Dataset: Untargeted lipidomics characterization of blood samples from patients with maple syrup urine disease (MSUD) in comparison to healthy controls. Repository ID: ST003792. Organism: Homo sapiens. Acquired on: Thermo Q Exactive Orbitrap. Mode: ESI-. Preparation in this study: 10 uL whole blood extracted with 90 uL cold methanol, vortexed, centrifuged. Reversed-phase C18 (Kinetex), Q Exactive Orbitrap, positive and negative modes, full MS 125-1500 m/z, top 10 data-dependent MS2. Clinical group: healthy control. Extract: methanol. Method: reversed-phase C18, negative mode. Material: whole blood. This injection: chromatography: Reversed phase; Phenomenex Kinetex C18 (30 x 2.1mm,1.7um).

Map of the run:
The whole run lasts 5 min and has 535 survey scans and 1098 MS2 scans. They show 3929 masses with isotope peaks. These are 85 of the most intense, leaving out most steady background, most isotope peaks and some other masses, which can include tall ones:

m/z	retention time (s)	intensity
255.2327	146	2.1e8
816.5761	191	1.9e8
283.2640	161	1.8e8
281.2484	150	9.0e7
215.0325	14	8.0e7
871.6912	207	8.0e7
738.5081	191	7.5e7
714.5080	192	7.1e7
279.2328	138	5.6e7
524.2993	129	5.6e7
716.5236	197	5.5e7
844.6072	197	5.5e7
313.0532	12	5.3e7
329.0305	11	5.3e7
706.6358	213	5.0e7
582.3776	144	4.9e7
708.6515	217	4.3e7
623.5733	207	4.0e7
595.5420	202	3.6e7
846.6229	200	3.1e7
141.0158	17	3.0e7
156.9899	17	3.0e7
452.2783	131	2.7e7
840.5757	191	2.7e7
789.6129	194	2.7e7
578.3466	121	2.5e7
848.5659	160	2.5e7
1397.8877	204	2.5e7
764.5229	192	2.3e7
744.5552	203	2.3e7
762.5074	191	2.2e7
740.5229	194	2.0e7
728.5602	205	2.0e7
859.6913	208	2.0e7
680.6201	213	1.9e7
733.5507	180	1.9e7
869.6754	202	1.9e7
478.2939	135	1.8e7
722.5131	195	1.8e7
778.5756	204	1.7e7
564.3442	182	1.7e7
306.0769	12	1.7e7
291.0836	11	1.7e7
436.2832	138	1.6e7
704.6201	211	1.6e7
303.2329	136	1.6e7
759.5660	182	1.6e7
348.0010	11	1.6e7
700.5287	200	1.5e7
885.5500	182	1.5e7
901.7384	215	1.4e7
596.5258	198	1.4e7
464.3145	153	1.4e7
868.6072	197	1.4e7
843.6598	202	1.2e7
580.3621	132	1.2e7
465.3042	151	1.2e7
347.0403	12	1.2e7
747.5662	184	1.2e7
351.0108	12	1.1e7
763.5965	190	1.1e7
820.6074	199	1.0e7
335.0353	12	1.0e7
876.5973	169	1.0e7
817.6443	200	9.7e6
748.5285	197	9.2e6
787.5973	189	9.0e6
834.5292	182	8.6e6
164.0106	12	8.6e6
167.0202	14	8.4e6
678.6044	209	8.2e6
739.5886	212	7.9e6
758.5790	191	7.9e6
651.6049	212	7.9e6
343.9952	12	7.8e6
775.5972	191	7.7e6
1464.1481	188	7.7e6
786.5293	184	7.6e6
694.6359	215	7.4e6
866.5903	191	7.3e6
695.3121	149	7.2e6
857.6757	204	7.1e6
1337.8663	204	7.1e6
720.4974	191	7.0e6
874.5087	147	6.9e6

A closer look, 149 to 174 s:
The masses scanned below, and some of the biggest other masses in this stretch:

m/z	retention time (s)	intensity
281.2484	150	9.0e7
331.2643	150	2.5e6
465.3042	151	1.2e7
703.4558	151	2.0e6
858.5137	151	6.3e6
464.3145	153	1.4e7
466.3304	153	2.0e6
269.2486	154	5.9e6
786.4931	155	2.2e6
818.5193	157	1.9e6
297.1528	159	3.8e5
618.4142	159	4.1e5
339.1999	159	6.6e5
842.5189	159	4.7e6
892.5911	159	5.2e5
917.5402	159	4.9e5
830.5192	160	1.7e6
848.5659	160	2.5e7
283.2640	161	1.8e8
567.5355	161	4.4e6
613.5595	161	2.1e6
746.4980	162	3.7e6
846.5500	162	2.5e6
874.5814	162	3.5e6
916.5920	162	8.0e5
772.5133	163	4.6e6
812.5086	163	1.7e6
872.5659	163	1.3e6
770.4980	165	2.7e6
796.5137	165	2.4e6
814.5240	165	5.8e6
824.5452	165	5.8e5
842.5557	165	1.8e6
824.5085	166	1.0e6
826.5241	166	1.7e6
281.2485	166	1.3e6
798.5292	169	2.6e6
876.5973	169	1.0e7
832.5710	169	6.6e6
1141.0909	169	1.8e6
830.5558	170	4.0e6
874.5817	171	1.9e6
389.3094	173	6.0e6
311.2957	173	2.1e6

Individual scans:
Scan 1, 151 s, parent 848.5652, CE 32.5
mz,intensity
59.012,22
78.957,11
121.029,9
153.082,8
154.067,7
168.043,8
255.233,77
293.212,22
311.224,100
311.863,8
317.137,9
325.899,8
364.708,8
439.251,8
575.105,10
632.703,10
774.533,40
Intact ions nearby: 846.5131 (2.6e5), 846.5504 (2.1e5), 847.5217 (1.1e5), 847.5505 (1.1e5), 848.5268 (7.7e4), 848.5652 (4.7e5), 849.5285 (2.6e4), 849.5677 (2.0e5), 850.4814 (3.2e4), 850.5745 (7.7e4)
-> Ion formula C44H83NO12P-; adduct and structure open.

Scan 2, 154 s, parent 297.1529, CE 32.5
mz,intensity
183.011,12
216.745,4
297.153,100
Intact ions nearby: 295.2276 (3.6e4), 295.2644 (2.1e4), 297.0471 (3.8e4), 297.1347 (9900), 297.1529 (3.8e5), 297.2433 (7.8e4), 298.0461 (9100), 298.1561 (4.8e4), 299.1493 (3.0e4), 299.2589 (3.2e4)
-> Ion formula C16H25O3S-; adduct and structure open. A better scan would help confirm this.

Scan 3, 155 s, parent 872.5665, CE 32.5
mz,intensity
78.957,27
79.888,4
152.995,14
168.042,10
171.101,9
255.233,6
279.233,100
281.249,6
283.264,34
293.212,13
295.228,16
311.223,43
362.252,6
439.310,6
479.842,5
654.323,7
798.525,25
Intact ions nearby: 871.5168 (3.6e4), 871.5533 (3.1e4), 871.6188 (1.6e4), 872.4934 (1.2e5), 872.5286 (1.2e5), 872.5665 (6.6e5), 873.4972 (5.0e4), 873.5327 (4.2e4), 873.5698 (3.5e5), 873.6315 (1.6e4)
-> Probably PC 36:4;O2, C44H80NO10P, as [M+CH3COO]-. A better scan would help confirm this.
Assigned peaks:
311.223 = C18H31O4-
295.228 = C18H31O3-
293.212 = C18H29O3-
283.264 = C18H35O2-
281.249 = C18H33O2-
279.233 = C18H31O2-
255.233 = C16H31O2-
168.042 = C4H11NO4P-
152.995 = C3H6O5P-

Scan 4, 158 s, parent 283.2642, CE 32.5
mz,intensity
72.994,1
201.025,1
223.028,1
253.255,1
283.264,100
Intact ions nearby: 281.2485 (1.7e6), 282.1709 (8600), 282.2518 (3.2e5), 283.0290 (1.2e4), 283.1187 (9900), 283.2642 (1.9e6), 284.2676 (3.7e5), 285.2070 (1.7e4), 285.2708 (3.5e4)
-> Ion formula C18H35O2-; adduct and structure open. A better scan would help confirm this.

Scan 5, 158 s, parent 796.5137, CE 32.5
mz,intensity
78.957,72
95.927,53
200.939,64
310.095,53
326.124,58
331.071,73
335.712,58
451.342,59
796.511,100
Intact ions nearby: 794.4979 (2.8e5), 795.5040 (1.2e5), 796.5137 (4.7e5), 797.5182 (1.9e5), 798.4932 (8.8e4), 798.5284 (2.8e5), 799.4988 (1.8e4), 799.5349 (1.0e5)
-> Best ion formula, uncertain: C43H75NO10P-. A better scan would help confirm this.

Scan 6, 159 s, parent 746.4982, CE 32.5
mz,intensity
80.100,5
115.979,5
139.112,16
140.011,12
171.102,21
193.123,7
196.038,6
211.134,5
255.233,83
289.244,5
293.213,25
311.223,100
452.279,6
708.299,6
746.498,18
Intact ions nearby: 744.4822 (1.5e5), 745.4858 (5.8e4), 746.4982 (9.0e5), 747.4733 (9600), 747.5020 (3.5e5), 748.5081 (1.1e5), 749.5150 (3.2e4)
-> Likely formula C39H74NO10P ([M-H]-, ion C39H73NO10P-).
Assigned peaks:
746.498 = C39H73NO10P- precursor
311.223 = C18H31O4-
293.213 = C18H29O3-
255.233 = C16H31O2-
211.134 = C12H19O3-
196.038 = C5H11NO5P-
193.123 = C12H17O2-
171.102 = C9H15O3-
140.011 = C6H4O4-•
139.112 = C9H15O-

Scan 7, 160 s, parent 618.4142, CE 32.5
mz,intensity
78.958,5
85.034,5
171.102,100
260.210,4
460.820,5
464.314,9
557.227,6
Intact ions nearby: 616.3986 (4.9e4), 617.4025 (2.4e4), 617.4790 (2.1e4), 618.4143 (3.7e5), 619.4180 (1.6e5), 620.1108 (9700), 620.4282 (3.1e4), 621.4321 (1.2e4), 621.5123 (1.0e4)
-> Best ion formula, uncertain: C32H61NO8P-.
Assigned peaks:
464.314 = C23H47NO6P- loss of C9H14O2
171.102 = C9H15O3-

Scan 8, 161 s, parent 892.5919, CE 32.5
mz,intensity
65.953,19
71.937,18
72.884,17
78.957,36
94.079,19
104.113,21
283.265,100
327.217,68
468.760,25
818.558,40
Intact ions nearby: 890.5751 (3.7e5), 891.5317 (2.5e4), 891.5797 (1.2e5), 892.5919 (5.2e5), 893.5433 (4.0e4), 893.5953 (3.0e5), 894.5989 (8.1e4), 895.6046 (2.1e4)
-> Best ion formula, uncertain: C46H87NO13P-. Another ion of the same compound would help confirm this.

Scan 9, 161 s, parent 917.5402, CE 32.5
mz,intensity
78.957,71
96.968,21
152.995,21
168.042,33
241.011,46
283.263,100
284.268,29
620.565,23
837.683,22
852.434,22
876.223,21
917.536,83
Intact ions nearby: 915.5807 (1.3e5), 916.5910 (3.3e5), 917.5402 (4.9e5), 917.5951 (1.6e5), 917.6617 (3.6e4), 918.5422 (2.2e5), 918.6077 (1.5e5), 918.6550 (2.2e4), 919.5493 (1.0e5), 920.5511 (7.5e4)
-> Probably PI 38:4;O2, C47H83O15P, as [M-H]-.

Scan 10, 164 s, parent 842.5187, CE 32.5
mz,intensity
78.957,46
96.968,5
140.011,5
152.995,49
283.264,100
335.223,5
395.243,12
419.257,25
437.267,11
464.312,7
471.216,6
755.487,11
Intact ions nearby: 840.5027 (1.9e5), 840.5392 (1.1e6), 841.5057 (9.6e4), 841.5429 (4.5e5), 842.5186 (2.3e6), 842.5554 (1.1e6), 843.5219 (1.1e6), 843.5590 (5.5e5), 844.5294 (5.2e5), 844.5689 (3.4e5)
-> Ion formula C44H77NO12P-; adduct and structure open. Likely class: Glycerophospholipids.
Assigned peaks:
755.487 = C41H72O10P- loss of C3H5NO2
471.216 = C23H36O8P-
437.267 = C21H42O7P-
419.257 = C21H40O6P-
395.243 = C22H35O6-
335.223 = C20H31O4-
283.264 = C18H35O2-
152.995 = C3H6O5P-

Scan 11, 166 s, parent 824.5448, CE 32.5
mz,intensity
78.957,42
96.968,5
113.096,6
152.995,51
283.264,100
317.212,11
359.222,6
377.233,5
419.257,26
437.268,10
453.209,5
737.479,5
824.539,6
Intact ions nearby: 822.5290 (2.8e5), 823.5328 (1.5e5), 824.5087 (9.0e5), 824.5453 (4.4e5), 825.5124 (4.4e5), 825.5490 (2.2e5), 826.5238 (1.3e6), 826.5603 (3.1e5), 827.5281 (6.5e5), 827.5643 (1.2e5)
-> [M-H]- of PS 39:4, C45H80NO10P.
Assigned peaks:
824.539 = C45H79NO10P- precursor
437.268 = C21H42O7P-
419.257 = C21H40O6P-
377.233 = C22H33O5-
359.222 = C22H31O4-
317.212 = C20H29O3-
283.264 = C18H35O2-

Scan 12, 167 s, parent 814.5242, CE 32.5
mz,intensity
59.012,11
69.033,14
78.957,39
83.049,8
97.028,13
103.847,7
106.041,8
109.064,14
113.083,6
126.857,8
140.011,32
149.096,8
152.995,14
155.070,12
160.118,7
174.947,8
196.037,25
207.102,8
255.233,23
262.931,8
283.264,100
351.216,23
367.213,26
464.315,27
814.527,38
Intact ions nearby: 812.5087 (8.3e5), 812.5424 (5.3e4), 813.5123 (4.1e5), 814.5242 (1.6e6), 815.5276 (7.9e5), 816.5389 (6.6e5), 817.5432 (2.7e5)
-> Best ion formula, uncertain: C43H77NO11P-.
Assigned peaks:
814.527 = C43H77NO11P- precursor
464.315 = C23H47NO6P-
367.213 = C20H31O6-
351.216 = C20H31O5-
283.264 = C18H35O2-
255.233 = C16H31O2-
207.102 = C12H15O3-
196.037 = C5H11NO5P-
155.070 = C8H11O3-
152.995 = C3H6O5P-
149.096 = C10H13O-
140.011 = C6H4O4-•

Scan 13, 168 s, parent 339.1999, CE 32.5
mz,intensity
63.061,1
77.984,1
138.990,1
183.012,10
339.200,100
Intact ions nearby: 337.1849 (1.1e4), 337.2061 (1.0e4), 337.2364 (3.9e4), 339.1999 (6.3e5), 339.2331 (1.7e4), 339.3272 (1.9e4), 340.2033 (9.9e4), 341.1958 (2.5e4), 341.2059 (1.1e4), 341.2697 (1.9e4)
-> Best ion formula, uncertain: C19H31O3S-.
Assigned peaks:
339.200 = C19H31O3S- precursor
183.012 = C8H7O3S- loss of C11H24

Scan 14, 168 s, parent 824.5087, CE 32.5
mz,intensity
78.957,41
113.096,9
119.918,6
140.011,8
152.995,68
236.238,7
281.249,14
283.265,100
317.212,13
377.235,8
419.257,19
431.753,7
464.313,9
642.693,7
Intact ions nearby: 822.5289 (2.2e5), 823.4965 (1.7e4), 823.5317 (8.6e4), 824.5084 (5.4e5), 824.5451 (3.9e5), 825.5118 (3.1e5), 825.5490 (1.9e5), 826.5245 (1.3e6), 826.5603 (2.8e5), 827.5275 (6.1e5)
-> Ion formula C44H75NO11P-; adduct and structure open. Likely class: Glycerophospholipids.
Assigned peaks:
464.313 = C23H47NO6P-
419.257 = C21H40O6P-
317.212 = C20H29O3-
283.265 = C18H35O2-
236.238 = C16H30N-
152.995 = C3H6O5P-
140.011 = C2H7NO4P-

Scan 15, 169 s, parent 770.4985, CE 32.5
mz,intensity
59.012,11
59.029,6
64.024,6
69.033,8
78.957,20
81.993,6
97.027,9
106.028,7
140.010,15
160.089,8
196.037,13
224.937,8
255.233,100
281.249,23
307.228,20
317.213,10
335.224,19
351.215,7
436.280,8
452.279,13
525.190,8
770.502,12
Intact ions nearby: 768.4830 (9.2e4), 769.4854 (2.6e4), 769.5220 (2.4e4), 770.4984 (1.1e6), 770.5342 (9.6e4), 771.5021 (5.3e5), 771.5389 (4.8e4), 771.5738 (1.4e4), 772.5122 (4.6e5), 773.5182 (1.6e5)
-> A weak lead: PE 36:4;O2, C41H74NO10P, [M-H]-.
Assigned peaks:
770.502 = C41H73NO10P- precursor
307.228 = C19H31O3-
281.249 = C18H33O2-
255.233 = C16H31O2-
196.037 = C5H11NO5P-
140.010 = C6H4O4-•
81.993 = C3NO2-

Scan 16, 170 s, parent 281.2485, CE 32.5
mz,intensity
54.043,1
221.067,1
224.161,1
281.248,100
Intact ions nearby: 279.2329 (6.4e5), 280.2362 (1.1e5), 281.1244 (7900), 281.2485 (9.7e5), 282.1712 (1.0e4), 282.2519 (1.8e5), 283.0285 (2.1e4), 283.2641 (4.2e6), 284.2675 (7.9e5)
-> Ion formula C18H33O2-; adduct and structure open. Possibly formed in the source.

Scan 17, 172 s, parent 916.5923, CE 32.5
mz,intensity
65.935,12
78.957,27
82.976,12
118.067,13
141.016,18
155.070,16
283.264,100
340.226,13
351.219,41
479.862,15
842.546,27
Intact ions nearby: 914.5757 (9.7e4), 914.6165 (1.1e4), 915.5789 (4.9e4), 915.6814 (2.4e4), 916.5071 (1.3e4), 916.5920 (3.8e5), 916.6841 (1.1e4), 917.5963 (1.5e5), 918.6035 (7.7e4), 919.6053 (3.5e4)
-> Best ion formula, uncertain: C48H87NO13P-.
Assigned peaks:
351.219 = C23H29NO2-•
340.226 = C15H35NO5P-
283.264 = C18H35O2-
155.070 = C8H11O3-
118.067 = C8H8N-

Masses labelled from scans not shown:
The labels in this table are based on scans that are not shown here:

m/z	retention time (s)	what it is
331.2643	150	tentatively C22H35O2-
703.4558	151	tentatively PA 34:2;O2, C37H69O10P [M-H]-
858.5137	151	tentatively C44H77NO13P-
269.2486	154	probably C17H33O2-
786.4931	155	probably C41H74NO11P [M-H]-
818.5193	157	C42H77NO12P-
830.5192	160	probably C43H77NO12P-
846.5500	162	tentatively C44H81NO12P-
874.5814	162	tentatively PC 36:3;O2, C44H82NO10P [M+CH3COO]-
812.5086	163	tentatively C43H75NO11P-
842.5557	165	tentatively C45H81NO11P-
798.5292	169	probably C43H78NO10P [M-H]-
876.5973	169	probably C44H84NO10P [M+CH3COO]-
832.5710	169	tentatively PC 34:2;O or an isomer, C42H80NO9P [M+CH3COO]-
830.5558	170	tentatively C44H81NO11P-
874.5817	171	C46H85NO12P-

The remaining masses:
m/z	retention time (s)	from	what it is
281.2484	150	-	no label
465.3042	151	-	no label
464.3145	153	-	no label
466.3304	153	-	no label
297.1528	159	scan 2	probably C16H25O3S-
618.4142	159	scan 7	tentatively C32H61NO8P-
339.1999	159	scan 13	tentatively C19H31O3S-
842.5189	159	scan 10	C44H77NO12P-
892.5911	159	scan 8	tentatively C46H87NO13P-
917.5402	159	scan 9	likely PI 38:4;O2, C47H83O15P [M-H]-
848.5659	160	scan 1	probably C44H83NO12P-
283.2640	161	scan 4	probably C18H35O2-
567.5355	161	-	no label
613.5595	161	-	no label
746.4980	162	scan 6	probably C39H74NO10P [M-H]-
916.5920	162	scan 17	tentatively C48H87NO13P-
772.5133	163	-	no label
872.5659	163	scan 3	likely PC 36:4;O2, C44H80NO10P [M+CH3COO]-
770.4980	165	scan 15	tentatively PE 36:4;O2, C41H74NO10P [M-H]-
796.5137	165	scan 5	tentatively C43H75NO10P-
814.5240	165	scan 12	tentatively C43H77NO11P-
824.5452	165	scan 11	PS 39:4, C45H80NO10P [M-H]-
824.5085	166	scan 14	C44H75NO11P-
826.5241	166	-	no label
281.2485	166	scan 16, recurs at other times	probably C18H33O2- (perhaps background, or a peak's tail)
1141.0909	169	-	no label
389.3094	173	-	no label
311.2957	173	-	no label